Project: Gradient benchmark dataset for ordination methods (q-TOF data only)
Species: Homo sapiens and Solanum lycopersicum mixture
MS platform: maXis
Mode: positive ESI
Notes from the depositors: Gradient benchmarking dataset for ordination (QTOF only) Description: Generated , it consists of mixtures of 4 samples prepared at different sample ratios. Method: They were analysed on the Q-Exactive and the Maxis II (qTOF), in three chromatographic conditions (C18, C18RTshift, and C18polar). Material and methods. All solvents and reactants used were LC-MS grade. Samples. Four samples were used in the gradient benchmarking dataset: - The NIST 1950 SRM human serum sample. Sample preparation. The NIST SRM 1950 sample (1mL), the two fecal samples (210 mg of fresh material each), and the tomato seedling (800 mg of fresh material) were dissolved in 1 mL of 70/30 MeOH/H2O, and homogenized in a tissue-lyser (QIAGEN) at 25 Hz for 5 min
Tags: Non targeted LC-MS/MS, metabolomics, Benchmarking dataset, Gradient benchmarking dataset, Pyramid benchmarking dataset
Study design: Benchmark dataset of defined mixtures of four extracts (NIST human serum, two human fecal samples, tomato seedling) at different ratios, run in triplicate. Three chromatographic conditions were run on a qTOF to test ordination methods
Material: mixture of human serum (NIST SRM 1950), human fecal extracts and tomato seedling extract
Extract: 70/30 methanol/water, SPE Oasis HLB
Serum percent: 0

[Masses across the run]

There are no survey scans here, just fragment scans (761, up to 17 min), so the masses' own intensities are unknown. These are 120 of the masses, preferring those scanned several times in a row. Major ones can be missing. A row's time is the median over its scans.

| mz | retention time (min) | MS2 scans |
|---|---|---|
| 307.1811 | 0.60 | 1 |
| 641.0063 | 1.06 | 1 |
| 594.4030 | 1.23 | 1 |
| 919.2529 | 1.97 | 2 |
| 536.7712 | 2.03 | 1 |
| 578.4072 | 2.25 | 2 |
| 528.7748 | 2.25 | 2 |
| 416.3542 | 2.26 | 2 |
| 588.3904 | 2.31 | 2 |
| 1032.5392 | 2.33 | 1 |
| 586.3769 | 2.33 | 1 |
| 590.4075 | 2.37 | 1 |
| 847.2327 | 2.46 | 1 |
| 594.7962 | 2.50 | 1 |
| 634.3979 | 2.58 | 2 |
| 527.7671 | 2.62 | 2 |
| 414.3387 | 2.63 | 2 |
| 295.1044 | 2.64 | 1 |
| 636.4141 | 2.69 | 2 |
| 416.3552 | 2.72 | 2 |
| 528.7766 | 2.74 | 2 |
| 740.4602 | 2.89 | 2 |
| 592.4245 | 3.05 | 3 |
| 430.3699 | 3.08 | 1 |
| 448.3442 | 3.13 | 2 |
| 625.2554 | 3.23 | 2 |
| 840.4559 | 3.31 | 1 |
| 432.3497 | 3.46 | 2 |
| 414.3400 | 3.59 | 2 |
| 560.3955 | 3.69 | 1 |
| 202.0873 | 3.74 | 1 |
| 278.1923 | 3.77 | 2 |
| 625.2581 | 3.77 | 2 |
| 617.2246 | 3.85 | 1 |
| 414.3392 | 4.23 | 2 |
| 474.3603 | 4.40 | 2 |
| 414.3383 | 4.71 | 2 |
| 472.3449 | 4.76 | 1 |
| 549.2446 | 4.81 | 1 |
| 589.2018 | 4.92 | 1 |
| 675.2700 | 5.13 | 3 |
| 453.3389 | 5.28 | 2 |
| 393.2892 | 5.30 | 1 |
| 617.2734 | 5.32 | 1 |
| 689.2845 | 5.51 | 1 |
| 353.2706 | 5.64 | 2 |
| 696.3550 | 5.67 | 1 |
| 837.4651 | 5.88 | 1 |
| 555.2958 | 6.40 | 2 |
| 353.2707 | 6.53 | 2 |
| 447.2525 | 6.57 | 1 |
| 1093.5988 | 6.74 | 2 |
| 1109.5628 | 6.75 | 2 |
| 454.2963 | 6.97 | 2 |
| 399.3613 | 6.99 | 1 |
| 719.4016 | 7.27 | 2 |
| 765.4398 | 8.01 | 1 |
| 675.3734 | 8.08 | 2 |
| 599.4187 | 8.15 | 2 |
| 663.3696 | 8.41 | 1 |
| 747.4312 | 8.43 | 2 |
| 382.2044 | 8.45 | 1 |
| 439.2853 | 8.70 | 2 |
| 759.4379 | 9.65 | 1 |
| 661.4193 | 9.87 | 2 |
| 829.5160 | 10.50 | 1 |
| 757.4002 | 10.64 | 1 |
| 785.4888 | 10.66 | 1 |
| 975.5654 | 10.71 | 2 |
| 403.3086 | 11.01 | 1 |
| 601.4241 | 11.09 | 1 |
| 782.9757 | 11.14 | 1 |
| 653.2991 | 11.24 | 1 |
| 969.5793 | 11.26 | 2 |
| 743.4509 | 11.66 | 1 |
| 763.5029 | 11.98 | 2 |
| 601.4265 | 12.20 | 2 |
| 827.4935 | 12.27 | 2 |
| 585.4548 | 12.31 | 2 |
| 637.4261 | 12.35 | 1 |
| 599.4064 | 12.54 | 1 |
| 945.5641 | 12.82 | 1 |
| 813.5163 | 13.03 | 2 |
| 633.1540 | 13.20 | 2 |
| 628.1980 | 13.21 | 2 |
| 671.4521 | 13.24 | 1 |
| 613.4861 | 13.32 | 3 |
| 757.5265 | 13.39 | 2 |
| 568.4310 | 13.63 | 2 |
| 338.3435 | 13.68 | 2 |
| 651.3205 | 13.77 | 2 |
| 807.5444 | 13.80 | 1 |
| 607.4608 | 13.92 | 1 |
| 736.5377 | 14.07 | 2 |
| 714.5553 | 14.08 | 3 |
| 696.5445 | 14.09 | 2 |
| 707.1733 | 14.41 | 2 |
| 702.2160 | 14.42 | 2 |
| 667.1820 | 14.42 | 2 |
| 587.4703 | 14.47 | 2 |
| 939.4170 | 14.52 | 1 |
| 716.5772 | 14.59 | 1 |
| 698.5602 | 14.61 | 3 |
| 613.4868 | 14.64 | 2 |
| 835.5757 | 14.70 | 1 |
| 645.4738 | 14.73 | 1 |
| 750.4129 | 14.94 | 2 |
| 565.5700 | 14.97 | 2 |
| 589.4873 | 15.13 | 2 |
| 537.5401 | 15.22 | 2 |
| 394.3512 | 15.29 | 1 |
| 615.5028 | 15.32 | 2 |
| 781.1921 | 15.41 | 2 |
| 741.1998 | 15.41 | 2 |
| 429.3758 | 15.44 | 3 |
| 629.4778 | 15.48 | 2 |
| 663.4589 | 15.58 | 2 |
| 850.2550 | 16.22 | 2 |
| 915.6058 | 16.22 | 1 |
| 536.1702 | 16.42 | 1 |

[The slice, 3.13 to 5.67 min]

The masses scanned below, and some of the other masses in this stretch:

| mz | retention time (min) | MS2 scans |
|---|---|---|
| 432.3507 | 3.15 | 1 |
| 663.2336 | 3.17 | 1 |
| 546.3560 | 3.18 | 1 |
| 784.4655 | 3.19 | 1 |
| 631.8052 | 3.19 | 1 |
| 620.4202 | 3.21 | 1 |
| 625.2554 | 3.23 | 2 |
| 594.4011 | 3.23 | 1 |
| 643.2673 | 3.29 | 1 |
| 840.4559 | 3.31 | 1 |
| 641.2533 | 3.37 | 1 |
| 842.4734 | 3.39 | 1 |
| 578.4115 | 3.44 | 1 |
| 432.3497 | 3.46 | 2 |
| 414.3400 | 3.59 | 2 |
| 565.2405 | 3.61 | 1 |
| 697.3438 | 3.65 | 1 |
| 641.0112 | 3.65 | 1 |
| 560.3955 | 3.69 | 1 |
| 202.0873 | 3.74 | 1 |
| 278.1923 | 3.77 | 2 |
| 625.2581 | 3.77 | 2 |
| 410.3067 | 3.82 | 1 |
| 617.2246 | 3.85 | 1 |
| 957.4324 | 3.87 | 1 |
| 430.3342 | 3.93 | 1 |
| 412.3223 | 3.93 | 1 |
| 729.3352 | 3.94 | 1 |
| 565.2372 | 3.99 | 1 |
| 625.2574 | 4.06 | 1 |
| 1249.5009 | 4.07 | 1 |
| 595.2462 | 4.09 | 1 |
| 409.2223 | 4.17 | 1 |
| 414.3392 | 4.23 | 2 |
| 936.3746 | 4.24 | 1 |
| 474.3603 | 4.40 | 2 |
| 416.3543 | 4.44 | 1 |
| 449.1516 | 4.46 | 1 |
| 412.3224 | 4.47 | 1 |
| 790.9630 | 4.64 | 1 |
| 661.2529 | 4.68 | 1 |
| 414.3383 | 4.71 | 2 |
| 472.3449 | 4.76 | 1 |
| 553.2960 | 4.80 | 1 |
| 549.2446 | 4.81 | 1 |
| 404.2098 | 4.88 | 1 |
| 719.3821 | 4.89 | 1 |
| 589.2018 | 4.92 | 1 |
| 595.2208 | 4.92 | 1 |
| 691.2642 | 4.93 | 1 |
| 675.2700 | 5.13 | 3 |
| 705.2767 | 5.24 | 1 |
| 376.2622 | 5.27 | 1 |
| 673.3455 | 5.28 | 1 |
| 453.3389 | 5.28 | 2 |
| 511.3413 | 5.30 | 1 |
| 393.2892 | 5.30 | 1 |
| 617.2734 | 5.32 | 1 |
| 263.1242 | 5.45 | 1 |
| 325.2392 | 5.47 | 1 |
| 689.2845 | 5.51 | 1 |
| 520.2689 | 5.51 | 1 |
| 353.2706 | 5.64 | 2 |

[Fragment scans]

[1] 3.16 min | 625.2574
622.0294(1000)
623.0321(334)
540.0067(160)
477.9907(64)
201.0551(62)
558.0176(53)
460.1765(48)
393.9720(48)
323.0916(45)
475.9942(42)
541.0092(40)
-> Best ion formula, uncertain: C36H37N2O8+. Much of the strong signal is not assigned to this ion.

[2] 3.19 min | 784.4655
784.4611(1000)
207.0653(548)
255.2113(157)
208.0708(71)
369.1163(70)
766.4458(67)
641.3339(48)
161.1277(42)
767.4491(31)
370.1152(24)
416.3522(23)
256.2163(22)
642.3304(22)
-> Likely formula C44H65NO11 ([M+H]+, ion C44H66NO11+). Likely class: Steroids and steroid derivatives.
Chance of each structure for C44H65NO11 [M+H]+:
- COc1cc(C=CC(=O)OCC2OC(OC3CCC4(C)C(CCC5C4CCC4(C)C5CC5OC6(CCC(C)CN6)C(C)C54)C3)C(O)C(O)C2O)cc(OC)c1O (in silico), p=14%
- COc1cc(C=CC(=O)OC2C(OC3CCC4(C)C(CCC5C4CCC4(C)C5CC5OC6(CCC(C)CN6)C(C)C54)C3)OC(CO)C(O)C2O)cc(OC)c1O (in silico), p=5%
- not listed, p=81%
Peak assignments:
- 207.0653: C11H11O4+
- 255.2113: C19H27+
- 369.1163: C17H21O9+
- 416.3522: C27H46NO2+
- 641.3339: C36H49O10+ (loss of C8H17NO)
- 766.4458: C44H64NO10+ (loss of H2O)
- 784.4611: precursor

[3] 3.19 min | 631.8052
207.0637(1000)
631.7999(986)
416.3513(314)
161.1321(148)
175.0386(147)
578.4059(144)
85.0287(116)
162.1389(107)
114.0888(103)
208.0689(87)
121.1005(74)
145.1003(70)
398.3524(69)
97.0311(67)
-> Small ions: 161.1321 C12H17+, 145.1003 C11H13+, 121.1005 C9H13+, 85.0287 C4H5O2+. No formula scored well. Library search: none.

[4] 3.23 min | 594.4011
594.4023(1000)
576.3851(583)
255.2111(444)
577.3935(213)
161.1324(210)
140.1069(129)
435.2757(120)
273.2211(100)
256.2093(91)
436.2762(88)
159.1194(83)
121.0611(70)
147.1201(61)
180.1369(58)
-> Likely formula C33H55NO8 ([M+H]+, ion C33H56NO8+). Likely class: Steroids and steroid derivatives.
Chance of each structure for C33H55NO8 [M+H]+:
- CC1CNC2(OC3CC4C5CCC6CC(OC7OC(CO)C(O)C(O)C7O)CCC6(C)C5CCC4(C)C3C2C)C(O)C1 (in silico), p=18%
- not listed, p=82%
Peak assignments:
- 140.1069: C8H14NO+
- 161.1324: C12H17+
- 180.1369: C11H18NO+
- 255.2111: C19H27+
- 273.2211: C19H29O+
- 435.2757: C25H39O6+ (loss of C8H17NO2)
- 576.3851: C33H54NO7+ (loss of H2O)
- 577.3935: C33H55NO7+•
- 594.4023: precursor

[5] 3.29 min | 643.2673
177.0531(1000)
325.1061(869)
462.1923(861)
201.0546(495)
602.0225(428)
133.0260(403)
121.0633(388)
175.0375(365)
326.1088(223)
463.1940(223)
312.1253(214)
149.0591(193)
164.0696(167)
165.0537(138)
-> [M+H]+ of C36H38N2O9; a weak lead is Cannabisin E, COc1cc(C(O)C(Oc2ccc(C=CC(=O)NCCc3ccc(O)cc3)cc2OC)C(=O)NCCc2ccc(O)cc2)ccc1O or something close to it.
Chance of each structure for C36H38N2O9 [M+H]+:
- Cannabisin E, COc1cc(C(O)C(Oc2ccc(C=CC(=O)NCCc3ccc(O)cc3)cc2OC)C(=O)NCCc2ccc(O)cc2)ccc1O, p=50%
- COc1cc(C=CC(=O)NCCc2ccc(O)cc2)cc(OC(C(=O)NCCc2ccc(O)cc2)C(O)c2ccc(O)c(OC)c2)c1, p=11%
- not listed, p=39%
Peak assignments:
- 149.0591: C9H9O2+
- 164.0696: C9H10NO2+
- 165.0537: C9H9O3+
- 175.0375: C10H7O3+
- 177.0531: C10H9O3+
- 201.0546: C12H9O3+
- 312.1253: C21H16N2O+•
- 325.1061: C19H17O5+

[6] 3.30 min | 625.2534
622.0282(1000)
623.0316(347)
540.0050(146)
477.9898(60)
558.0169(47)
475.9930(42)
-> Best ion formula, uncertain: C36H37N2O8+. Much of the strong signal is not assigned to this ion.

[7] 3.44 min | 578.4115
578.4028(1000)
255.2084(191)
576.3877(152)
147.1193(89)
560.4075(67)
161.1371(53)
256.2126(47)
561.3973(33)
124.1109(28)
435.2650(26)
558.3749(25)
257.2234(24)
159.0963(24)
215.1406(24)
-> The ion is C33H56NO7+. A better scan would help confirm this.

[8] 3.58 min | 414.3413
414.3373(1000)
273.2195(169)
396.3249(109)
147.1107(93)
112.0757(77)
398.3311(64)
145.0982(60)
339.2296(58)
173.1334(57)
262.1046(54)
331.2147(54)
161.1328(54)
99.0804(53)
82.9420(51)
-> Best ion formula, uncertain: C27H44NO2+. A better scan would help confirm this.

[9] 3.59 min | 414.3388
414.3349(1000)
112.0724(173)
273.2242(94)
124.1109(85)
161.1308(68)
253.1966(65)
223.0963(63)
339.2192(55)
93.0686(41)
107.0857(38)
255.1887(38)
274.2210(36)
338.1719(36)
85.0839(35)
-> Best ion formula, uncertain: C27H44NO2+.

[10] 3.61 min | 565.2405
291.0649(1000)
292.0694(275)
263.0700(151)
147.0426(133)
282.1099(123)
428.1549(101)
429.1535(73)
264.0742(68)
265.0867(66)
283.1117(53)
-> [M+H]+ of C34H32N2O6; a weak lead is O=C(C=Cc1ccc2c(c1)C(C(=O)NCCc1ccc(O)cc1)C(c1ccc(O)cc1)O2)NCCc1ccc(O)cc1 or something close to it. Likely class: 2-arylbenzofuran flavonoids.
Chance of each structure for C34H32N2O6 [M+H]+:
- O=C(C=Cc1ccc2c(c1)C(C(=O)NCCc1ccc(O)cc1)C(c1ccc(O)cc1)O2)NCCc1ccc(O)cc1, p=41%
- not listed, p=59%
Peak assignments:
- 147.0426: C9H7O2+
- 263.0700: C17H11O3+
- 265.0867: C17H13O3+
- 282.1099: C17H16NO3+
- 291.0649: C18H11O4+

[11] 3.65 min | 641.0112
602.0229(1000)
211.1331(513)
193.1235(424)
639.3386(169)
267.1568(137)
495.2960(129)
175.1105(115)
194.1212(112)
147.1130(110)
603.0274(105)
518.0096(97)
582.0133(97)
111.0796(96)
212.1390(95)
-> No formula scored well. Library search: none.

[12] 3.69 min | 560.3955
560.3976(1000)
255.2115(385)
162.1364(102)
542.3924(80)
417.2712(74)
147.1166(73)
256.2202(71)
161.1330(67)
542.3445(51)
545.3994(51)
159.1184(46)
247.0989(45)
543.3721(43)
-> Small ions: 161.1330 C12H17+, 147.1166 C11H15+. No formula scored well. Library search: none.

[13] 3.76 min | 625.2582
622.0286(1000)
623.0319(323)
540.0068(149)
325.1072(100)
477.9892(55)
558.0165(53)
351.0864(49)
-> Best ion formula, uncertain: C36H37N2O8+. Much of the strong signal is not assigned to this ion.

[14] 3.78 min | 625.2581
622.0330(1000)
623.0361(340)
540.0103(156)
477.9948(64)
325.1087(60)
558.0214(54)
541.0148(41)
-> Best ion formula, uncertain: C36H37N2O8+. Much of the strong signal is not assigned to this ion.

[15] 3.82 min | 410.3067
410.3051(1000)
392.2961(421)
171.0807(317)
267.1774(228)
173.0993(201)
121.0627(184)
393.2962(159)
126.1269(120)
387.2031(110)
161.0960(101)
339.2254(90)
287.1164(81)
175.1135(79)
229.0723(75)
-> The ion is C27H40NO2+.

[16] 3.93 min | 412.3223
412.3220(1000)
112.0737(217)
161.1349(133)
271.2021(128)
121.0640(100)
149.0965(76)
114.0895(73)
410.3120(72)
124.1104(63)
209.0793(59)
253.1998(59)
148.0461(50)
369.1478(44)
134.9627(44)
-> Best ion formula, uncertain: C27H42NO2+. A better scan would help confirm this.

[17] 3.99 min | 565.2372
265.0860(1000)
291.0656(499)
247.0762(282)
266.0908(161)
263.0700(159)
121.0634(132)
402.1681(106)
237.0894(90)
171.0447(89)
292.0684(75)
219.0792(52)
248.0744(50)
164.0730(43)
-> [M+H]+ of C34H32N2O6; a weak lead is O=C(C=Cc1ccc2c(c1)C(C(=O)NCCc1ccc(O)cc1)C(c1ccc(O)cc1)O2)NCCc1ccc(O)cc1 or something close to it. Likely class: 2-arylbenzofuran flavonoids.
Chance of each structure for C34H32N2O6 [M+H]+:
- O=C(C=Cc1ccc2c(c1)C(C(=O)NCCc1ccc(O)cc1)C(c1ccc(O)cc1)O2)NCCc1ccc(O)cc1, p=45%
- not listed, p=55%
Peak assignments:
- 171.0447: C11H7O2+
- 219.0792: C16H11O+
- 237.0894: C16H13O2+
- 247.0762: C17H11O2+
- 263.0700: C17H11O3+
- 265.0860: C17H13O3+
- 291.0656: C18H11O4+
- 402.1681: C25H24NO4+ (loss of C9H9NO2)

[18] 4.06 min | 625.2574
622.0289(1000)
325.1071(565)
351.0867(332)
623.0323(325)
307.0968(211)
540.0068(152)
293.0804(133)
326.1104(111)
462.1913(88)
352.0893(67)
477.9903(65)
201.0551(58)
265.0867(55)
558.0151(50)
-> The ion is C36H37N2O8+. Much of the strong signal is not assigned to this ion.

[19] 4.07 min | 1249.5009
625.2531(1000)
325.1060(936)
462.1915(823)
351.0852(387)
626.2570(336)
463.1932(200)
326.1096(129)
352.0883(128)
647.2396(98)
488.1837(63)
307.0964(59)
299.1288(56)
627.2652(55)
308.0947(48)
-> Best ion formula, uncertain: C72H73N4O16+. Another ion of the same compound would help confirm this.

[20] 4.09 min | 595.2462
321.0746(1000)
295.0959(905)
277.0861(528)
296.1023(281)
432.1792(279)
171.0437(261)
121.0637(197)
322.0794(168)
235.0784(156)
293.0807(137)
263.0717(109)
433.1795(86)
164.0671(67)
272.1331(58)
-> Likely formula C35H34N2O7 ([M+H]+, ion C35H35N2O7+). Likely class: 2-arylbenzofuran flavonoids.
Peak assignments:
- 121.0637: C8H9O+
- 171.0437: C11H7O2+
- 277.0861: C18H13O3+
- 293.0807: C18H13O4+
- 295.0959: C18H15O4+
- 296.1023: C18H16O4+•
- 321.0746: C19H13O5+
- 432.1792: C26H26NO5+ (loss of C9H9NO2)
- 433.1795: C30H25O3+ (loss of C5H10N2O4)

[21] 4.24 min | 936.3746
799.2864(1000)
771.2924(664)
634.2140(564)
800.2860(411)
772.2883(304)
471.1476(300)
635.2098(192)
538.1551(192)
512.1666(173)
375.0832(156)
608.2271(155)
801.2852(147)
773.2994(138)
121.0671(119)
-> [M+H]+ of C54H53N3O12; a weak lead is COc1cc(C=C(Oc2cc3c(cc2OC)C=C(C(=O)NCCc2ccc(O)cc2)C(C(=O)NCCc2ccc(O)cc2)C3c2ccc(O)c(OC)c2)C(=O)NCCc2ccc(O)cc2)ccc1O or something close to it.
Chance of each structure for C54H53N3O12 [M+H]+:
- COc1cc(C=C(Oc2cc3c(cc2OC)C=C(C(=O)NCCc2ccc(O)cc2)C(C(=O)NCCc2ccc(O)cc2)C3c2ccc(O)c(OC)c2)C(=O)NCCc2ccc(O)cc2)ccc1O, p=26%
- COc1cc(C2Oc3c(OC)cc(C=C(Oc4ccc(C=CC(=O)NCCc5ccc(O)cc5)cc4OC)C(=O)NCCc4ccc(O)cc4)cc3C2C(=O)NCCc2ccc(O)cc2)ccc1O, p=8%
- not listed, p=66%
Peak assignments:
- 538.1551: C37H20N3O2+
- 608.2271: C36H34NO8+
- 635.2098: C34H35O12+
- 801.2852: C47H45O12+ (loss of C7H9N3)

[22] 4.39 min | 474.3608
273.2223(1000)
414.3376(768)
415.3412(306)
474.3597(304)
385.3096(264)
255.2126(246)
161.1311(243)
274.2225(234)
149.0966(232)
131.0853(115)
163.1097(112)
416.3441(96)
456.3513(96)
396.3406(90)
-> The ion is C29H48NO4+. Likely class: Steroids and steroid derivatives. A better scan would help confirm this.
Peak assignments:
- 131.0853: C10H11+
- 149.0966: C10H13O+
- 161.1311: C12H17+
- 273.2223: C19H29O+
- 385.3096: C26H41O2+ (loss of C3H7NO2)
- 414.3376: C27H44NO2+ (loss of C2H4O2)
- 474.3597: precursor

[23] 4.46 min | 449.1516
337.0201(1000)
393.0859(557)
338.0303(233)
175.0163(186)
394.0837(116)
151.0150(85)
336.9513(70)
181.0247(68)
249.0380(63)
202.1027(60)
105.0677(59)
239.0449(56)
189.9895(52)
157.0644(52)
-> Best ion formula, uncertain: C22H26ClN2O6+. A better scan would help confirm this.
Chance of each structure for C22H25ClN2O6 [M+H]+:
- COC(=O)c1c(C)nc(CO)c(C(=O)NC(CC(C)C)C(=O)O)c1-c1ccccc1Cl (in silico), p=7%
- CCOC(=O)c1c(COCCNC(C)=O)nc(C)c(C(=O)OC)c1-c1ccccc1Cl (in silico), p=4%
- not listed, p=89%
Peak assignments:
- 151.0150: C5H8ClO3+
- 157.0644: C11H9O+
- 189.9895: C6H5ClNO4+
- 249.0380: C12H9O6+
- 337.0201: C14H10ClN2O6+ (loss of C8H16)
- 338.0303: C14H11ClN2O6+•
- 393.0859: C18H18ClN2O6+ (loss of C4H8)

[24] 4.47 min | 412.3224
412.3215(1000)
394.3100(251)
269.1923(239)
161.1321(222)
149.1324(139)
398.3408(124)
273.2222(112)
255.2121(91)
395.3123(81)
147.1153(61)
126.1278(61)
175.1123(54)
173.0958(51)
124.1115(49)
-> The ion is C27H42NO2+. A better scan would help confirm this.
Peak assignments:
- 124.1115: C8H14N+
- 126.1278: C8H16N+
- 149.1324: C11H17+
- 161.1321: C12H17+
- 173.0958: C12H13O+
- 175.1123: C12H15O+
- 273.2222: C19H29O+ (loss of C8H13NO)
- 394.3100: C27H40NO+ (loss of H2O)
- 412.3215: precursor

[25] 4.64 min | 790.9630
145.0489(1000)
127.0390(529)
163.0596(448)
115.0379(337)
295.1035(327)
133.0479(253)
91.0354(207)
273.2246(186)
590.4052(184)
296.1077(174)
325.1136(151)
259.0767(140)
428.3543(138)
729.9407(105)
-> Small ions: 127.0390 C6H7O3+, 115.0379 C5H7O3+. No formula scored well. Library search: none.

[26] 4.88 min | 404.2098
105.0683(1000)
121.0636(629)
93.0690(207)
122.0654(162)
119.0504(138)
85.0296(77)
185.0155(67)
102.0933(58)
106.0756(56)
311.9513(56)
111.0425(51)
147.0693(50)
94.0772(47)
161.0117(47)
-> The ion is C22H30NO6+. A better scan would help confirm this. Much of the strong signal is not assigned to this ion.

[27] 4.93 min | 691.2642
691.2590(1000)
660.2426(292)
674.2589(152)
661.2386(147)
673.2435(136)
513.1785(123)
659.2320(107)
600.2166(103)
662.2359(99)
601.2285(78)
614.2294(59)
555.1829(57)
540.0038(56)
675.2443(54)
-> Best ion formula, uncertain: C32H44NaO15+. A better scan would help confirm this.

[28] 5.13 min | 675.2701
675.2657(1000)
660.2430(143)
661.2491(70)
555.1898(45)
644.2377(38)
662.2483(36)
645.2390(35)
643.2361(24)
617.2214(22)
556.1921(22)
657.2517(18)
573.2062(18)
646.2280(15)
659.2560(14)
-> Mass differences fit H2O to 657.2517, CH4O to 643.2361. No formula scored well. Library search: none.

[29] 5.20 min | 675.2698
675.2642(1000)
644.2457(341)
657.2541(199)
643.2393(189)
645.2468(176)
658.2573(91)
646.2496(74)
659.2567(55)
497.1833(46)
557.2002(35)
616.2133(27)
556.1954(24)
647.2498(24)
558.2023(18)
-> Mass differences fit H2O to 657.2541, CH4O to 643.2393. No formula scored well. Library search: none.

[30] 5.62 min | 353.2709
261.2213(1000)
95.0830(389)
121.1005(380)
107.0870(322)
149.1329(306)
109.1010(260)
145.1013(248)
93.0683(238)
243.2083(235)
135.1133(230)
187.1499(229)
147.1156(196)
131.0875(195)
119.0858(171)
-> Probably MG 18:3, C21H36O4, as [M+H]+.
Peak assignments:
- 109.1010: C8H13+
- 119.0858: C9H11+
- 121.1005: C9H13+
- 145.1013: C11H13+
- 147.1156: C11H15+
- 149.1329: C11H17+
- 261.2213: C18H29O+ (loss of C3H8O3)

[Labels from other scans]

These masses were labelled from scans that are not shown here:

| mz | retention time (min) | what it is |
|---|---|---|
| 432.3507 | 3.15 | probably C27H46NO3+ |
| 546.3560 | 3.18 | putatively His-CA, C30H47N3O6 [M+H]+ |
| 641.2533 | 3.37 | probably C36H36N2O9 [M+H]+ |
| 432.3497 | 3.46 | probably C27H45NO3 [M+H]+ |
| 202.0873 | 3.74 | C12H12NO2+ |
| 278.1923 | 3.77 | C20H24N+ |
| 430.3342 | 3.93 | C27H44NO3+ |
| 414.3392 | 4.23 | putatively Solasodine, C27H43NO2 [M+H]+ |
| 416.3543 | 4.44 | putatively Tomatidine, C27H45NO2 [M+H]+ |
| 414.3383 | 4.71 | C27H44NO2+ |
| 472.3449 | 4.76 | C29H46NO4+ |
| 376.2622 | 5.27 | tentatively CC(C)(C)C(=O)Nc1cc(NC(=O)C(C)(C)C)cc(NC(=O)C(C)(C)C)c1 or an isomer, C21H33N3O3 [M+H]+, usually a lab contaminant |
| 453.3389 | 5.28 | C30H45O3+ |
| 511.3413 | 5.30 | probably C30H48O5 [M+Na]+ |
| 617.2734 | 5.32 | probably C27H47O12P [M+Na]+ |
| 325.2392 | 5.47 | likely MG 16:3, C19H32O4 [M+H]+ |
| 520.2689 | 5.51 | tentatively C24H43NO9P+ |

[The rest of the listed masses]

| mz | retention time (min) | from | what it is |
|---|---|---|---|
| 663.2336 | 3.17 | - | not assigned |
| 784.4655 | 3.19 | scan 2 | probably C44H65NO11 [M+H]+ |
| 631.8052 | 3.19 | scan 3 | not assigned |
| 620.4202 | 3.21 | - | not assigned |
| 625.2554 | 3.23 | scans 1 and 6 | tentatively C36H37N2O8+ (the spectrum may be mixed) |
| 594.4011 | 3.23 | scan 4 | probably C33H55NO8 [M+H]+ |
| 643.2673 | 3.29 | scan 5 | tentatively Cannabisin E or an isomer, C36H38N2O9 [M+H]+ |
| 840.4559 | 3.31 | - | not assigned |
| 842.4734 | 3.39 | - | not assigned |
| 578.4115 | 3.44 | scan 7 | probably C33H56NO7+ |
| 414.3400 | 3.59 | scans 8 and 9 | tentatively C27H44NO2+ |
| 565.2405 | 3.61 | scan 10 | tentatively O=C(C=Cc1ccc2c(c1)C(C(=O)NCCc1ccc(O)cc1)C(c1ccc(O)cc1)O2)NCCc1ccc(O)cc1 or an isomer, C34H32N2O6 [M+H]+ |
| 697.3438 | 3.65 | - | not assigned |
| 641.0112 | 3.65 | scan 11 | not assigned |
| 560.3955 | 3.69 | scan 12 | not assigned |
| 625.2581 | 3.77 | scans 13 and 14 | tentatively C36H37N2O8+ (the spectrum may be mixed) |
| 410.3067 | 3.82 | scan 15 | probably C27H40NO2+ |
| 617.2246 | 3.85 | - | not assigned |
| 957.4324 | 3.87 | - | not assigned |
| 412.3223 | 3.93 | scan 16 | tentatively C27H42NO2+ |
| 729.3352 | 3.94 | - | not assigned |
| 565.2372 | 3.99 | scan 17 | tentatively O=C(C=Cc1ccc2c(c1)C(C(=O)NCCc1ccc(O)cc1)C(c1ccc(O)cc1)O2)NCCc1ccc(O)cc1 or an isomer, C34H32N2O6 [M+H]+ |
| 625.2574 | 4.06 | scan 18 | probably C36H37N2O8+ (the spectrum may be mixed) |
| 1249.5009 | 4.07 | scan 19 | tentatively C72H73N4O16+ |
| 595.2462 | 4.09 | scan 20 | probably C35H34N2O7 [M+H]+ |
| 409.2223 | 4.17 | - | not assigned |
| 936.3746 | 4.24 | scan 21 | tentatively COc1cc(C=C(Oc2cc3c(cc2OC)C=C(C(=O)NCCc2ccc(O)cc2)C(C(=O)NCCc2ccc(O)cc2)C3c2ccc(O)c(OC)c2)C(=O)NCCc2ccc(O)cc2)ccc1O or an isomer, C54H53N3O12 [M+H]+ |
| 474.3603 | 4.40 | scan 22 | probably C29H48NO4+ |
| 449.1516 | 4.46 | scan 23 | tentatively C22H26ClN2O6+ |
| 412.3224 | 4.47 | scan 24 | probably C27H42NO2+ |
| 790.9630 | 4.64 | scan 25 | not assigned |
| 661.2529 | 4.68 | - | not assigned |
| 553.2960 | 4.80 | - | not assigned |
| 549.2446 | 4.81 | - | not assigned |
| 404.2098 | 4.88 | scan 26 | probably C22H30NO6+ (the spectrum may be mixed) |
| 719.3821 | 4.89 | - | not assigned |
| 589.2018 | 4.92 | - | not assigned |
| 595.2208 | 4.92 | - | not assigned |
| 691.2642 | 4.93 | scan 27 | tentatively C32H44NaO15+ |
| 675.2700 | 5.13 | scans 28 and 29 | not assigned |
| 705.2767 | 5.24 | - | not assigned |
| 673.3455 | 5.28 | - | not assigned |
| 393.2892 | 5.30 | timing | probably [M+NH4]+ of the molecule that gives 376.2622 (C21H33N3O3), usually a lab contaminant |
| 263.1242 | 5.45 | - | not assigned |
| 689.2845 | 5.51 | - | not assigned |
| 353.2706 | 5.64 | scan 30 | likely MG 18:3, C21H36O4 [M+H]+ |

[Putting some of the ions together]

- At 5.27 min, 2 masses probably come from one molecule, tentatively CC(C)(C)C(=O)Nc1cc(NC(=O)C(C)(C)C)cc(NC(=O)C(C)(C)C)c1 or an isomer (C21H33N3O3), usually a lab contaminant: 376.2622 [M+H]+ and 393.2892 [M+NH4]+.